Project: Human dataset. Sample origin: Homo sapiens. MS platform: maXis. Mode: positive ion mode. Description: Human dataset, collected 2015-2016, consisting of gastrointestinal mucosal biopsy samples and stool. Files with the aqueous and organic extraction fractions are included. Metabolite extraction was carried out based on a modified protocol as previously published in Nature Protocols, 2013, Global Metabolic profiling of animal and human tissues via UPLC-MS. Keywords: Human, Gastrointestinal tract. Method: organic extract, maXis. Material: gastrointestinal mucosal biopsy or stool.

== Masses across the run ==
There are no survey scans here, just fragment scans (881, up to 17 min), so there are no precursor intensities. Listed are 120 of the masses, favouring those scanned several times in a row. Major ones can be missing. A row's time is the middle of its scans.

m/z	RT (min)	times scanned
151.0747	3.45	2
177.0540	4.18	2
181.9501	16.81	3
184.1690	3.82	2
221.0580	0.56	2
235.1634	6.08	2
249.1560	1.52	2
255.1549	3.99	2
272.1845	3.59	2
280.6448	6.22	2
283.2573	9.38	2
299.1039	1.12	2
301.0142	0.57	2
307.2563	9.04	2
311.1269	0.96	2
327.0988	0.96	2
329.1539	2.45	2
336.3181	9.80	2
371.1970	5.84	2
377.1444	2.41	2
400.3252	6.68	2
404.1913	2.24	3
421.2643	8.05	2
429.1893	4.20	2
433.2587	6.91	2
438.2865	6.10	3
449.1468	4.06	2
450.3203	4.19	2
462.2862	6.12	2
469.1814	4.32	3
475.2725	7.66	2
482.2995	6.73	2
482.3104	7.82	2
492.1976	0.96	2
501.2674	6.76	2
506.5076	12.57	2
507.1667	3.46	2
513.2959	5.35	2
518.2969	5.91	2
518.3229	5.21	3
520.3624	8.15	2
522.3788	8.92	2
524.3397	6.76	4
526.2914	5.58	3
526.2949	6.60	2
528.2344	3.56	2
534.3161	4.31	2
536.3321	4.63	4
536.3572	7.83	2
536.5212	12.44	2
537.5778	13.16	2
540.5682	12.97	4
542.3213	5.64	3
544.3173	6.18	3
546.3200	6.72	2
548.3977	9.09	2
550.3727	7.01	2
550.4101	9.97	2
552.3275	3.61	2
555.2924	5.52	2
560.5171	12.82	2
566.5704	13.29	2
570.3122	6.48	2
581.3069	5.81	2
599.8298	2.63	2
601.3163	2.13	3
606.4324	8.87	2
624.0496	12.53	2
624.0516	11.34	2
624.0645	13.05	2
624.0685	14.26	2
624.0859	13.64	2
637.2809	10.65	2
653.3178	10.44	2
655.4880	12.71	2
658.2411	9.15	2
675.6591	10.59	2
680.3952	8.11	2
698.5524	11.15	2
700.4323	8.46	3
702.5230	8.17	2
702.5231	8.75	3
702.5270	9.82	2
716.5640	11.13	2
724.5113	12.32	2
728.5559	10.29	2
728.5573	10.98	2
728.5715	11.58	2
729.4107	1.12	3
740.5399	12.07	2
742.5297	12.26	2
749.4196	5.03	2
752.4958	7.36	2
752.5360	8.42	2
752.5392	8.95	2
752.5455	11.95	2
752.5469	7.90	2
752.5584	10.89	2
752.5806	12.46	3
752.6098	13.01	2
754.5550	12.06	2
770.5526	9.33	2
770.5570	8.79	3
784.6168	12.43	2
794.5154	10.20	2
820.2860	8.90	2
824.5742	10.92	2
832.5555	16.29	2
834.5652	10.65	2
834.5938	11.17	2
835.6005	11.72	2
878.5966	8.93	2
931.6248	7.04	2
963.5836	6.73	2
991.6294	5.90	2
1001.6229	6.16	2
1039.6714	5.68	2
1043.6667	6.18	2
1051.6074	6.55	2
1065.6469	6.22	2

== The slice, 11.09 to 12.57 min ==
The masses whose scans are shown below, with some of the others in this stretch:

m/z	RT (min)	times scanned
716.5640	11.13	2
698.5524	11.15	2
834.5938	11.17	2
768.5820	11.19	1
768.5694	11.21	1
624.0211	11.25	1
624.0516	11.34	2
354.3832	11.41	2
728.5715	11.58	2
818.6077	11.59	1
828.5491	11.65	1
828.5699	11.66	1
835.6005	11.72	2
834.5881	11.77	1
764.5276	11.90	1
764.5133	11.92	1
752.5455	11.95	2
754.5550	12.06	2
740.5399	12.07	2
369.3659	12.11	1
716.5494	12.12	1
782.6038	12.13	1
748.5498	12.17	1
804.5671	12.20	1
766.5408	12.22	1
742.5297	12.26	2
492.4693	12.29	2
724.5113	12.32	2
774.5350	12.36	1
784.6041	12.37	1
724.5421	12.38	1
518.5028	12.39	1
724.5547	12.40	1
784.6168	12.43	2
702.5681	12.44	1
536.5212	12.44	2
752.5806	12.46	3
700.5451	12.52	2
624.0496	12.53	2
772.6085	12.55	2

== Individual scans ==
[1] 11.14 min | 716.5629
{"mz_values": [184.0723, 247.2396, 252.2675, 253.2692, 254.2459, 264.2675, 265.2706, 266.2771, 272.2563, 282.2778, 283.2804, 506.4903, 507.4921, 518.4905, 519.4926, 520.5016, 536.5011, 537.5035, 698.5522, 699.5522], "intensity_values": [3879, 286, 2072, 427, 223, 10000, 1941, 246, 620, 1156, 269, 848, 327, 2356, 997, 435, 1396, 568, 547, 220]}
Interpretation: Formula candidates: C47H74NO4+, score 0.19. Precursor loses C6H12O6 to 536.5011.

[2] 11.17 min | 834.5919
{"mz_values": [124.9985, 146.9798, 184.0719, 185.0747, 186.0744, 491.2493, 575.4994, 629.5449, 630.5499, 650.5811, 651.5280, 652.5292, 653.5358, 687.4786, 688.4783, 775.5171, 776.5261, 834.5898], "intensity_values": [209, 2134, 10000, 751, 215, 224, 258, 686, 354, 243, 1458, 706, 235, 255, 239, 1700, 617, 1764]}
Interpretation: Probably PC 40:6, C48H84NO8P, as [M+H]+. This scan alone may not settle the call.
Peak formulas, by exact mass: m/z 184.0719 C5H15NO4P+; m/z 775.5171 C45H76O8P+ (C3H9N lost); m/z 776.5261 C44H75NO8P+ (C4H10 lost); m/z 834.5898 C48H85NO8P+ precursor

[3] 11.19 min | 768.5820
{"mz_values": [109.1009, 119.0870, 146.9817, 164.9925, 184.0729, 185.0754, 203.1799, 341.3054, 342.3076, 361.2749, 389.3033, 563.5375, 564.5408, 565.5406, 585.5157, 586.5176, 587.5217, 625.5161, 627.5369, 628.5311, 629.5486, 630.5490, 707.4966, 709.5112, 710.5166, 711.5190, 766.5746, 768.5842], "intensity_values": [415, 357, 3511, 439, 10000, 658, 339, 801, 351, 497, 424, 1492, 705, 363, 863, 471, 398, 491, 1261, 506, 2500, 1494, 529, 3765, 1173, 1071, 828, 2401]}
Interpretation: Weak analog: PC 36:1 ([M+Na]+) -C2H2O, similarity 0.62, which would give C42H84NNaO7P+. Precursor loses C3H9N to 709.5112.

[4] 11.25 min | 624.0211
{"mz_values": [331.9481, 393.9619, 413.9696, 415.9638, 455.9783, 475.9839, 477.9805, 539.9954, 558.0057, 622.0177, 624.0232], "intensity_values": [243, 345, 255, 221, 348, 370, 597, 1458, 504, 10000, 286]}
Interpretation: Reads as inorganic or metal-containing ion. This scan alone may not settle the call.

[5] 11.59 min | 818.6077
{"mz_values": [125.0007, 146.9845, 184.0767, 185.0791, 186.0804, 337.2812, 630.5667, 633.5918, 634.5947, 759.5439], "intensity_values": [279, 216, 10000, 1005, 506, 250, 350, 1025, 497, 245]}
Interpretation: Ion formula probably C48H85NO7P+.

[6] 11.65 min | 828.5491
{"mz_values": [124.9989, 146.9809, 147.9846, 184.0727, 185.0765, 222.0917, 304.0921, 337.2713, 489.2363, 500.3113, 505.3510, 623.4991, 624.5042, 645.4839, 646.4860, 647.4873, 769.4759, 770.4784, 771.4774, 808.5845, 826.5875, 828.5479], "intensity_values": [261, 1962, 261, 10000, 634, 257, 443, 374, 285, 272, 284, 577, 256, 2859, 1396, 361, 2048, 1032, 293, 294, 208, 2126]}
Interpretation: Ion formula probably C46H80NNaO8P+. Class: Glycerophospholipids.
Peak formulas, by exact mass: m/z 146.9809 C2H5NaO4P+; m/z 769.4759 C43H71NaO8P+ (C3H9N lost); m/z 828.5479 C46H80NNaO8P+ precursor

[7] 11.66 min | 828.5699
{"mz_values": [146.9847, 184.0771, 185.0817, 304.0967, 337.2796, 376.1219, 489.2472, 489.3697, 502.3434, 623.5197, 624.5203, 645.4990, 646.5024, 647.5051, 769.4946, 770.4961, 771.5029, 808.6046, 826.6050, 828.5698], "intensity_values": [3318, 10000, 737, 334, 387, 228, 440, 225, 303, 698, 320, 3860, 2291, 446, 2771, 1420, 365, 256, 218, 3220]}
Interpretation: Ion formula probably C43H84NNaO10P+. This ion alone may not settle the call.
Peak formulas, by exact mass: m/z 146.9847 C4H4O4P+; m/z 769.4946 C40H75NaO10P+ (C3H9N lost); m/z 770.4961 C39H74NNaO10P+ (C4H10 lost); m/z 828.5698 C43H84NNaO10P+ precursor

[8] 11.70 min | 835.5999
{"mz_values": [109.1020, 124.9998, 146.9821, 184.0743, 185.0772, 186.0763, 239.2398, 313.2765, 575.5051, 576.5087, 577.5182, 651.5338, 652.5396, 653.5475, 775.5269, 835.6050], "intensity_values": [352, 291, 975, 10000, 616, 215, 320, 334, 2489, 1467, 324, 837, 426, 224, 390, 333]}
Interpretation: Ion formula probably C47H84N2O8P+.
Peak formulas, by exact mass: m/z 146.9821 C4H4O4P+

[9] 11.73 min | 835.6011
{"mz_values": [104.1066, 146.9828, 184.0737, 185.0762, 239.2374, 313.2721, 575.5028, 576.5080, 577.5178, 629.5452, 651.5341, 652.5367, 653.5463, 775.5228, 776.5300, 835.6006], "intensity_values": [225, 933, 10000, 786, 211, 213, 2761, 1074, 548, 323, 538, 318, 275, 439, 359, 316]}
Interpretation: Ion formula probably C47H84N2O8P+.
Peak formulas, by exact mass: m/z 146.9828 C4H4O4P+; m/z 775.5228 C45H76O8P+ (C2H8N2 lost)

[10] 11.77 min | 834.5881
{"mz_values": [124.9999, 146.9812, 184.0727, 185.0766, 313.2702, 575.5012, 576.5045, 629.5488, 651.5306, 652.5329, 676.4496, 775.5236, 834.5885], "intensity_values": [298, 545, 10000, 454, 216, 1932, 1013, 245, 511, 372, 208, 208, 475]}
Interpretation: Ion formula probably C46H86NNaO8P+. This ion alone may not settle the call.
Peak formulas, by exact mass: m/z 146.9812 C2H5NaO4P+; m/z 834.5885 C46H86NNaO8P+ precursor

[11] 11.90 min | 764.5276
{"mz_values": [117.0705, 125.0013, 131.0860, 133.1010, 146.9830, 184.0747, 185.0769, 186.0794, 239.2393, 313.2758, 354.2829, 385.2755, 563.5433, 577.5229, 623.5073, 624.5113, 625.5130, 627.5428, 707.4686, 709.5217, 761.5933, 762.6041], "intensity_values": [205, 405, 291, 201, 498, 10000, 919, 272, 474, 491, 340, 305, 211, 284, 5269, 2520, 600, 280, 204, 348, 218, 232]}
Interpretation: Ion formula C43H75NO8P+; adduct and structure open. Class: Glycerophospholipids. This scan alone may not settle the call.
Peak formulas, by exact mass: m/z 146.9830 C4H4O4P+; m/z 184.0747 C12H10NO+

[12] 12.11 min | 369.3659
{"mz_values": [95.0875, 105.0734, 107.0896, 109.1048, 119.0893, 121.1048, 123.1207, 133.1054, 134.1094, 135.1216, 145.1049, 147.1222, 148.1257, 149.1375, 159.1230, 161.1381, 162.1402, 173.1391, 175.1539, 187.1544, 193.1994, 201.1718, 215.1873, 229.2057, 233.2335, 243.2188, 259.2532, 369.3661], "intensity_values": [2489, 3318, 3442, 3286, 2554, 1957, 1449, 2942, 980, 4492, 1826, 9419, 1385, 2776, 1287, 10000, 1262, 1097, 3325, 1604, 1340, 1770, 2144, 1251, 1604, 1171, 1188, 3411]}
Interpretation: Small ions: 161.1381 C6H17N4O+, 147.1222 C5H15N4O+.

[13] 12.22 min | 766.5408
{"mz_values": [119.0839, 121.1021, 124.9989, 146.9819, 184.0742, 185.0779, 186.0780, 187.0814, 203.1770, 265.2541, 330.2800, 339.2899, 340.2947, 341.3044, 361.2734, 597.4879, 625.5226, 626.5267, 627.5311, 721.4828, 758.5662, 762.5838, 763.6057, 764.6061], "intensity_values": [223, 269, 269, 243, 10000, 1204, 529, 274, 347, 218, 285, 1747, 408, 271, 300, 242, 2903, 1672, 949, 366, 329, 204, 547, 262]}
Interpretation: Ion formula probably C43H77NO8P+. This scan alone may not settle the call.
Peak formulas, by exact mass: m/z 339.2899 C21H39O3+; m/z 626.5267 C37H73NO4P+; m/z 627.5311 C41H71O4+

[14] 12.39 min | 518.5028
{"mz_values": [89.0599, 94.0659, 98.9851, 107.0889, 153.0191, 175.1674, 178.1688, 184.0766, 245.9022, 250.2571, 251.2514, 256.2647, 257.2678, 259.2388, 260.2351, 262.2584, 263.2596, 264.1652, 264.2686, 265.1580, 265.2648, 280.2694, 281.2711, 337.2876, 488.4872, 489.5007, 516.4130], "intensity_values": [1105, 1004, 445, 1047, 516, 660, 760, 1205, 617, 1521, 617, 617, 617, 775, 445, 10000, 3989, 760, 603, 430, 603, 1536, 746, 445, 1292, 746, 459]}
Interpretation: Small ions: 94.0659 C6H8N+, 89.0599 C4H9O2+.

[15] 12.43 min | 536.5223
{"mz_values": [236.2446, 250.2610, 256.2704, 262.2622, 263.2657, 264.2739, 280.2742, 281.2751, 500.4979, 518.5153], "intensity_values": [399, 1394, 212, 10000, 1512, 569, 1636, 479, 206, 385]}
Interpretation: Formula candidates: C38H66N+, score 0.10.

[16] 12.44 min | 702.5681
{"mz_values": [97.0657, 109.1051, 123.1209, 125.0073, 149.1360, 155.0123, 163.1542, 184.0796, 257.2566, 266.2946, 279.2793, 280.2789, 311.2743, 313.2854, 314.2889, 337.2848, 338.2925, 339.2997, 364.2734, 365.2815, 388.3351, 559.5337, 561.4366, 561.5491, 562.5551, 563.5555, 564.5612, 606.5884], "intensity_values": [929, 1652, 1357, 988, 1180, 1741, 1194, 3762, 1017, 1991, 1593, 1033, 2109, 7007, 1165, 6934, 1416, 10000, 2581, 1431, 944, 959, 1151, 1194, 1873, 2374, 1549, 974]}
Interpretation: Precursor loses C2H8NO4P to 561.5491. Small ions: 163.1542 C6H19N4O+, 97.0657 C6H9O+.

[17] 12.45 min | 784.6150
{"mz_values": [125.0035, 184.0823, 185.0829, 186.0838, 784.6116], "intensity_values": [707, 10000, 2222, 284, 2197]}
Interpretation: Ion formula probably C45H87NO7P+.

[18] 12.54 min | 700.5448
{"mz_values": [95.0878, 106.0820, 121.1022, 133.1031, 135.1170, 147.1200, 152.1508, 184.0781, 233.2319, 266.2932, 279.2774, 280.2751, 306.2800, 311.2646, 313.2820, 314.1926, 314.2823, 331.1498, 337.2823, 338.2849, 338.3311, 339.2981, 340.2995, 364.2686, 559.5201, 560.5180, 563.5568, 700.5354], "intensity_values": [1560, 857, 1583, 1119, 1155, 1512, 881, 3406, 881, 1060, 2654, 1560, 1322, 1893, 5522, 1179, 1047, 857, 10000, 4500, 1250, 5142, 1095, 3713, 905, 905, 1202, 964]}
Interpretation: Small ions: 135.1170 C10H15+.

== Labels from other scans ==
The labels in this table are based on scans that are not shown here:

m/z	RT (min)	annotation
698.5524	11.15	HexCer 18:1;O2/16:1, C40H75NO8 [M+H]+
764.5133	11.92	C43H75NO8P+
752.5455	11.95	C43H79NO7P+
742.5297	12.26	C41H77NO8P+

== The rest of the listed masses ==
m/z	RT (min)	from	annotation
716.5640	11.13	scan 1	unknown
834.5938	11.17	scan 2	likely PC 40:6, C48H84NO8P [M+H]+
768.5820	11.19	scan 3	unknown
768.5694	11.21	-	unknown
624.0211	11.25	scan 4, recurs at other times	probably an inorganic or metal-containing ion (perhaps background, or a peak's tail)
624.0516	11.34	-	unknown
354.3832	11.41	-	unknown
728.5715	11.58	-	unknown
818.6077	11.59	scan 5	tentatively C48H85NO7P+
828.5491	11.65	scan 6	tentatively C46H80NNaO8P+
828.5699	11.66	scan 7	tentatively C43H84NNaO10P+
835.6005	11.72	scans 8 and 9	tentatively C47H84N2O8P+
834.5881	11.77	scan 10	tentatively C46H86NNaO8P+
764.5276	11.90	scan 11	probably C43H75NO8P+
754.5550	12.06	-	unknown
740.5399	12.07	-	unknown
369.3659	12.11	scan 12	unknown
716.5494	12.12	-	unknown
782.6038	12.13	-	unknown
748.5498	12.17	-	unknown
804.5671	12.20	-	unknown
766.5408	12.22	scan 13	tentatively C43H77NO8P+
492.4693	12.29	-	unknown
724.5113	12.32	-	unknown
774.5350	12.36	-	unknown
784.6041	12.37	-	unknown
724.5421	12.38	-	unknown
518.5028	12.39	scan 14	unknown
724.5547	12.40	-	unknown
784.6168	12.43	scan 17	tentatively C45H87NO7P+
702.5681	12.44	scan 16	unknown
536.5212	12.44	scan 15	unknown
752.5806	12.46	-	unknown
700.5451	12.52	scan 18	unknown
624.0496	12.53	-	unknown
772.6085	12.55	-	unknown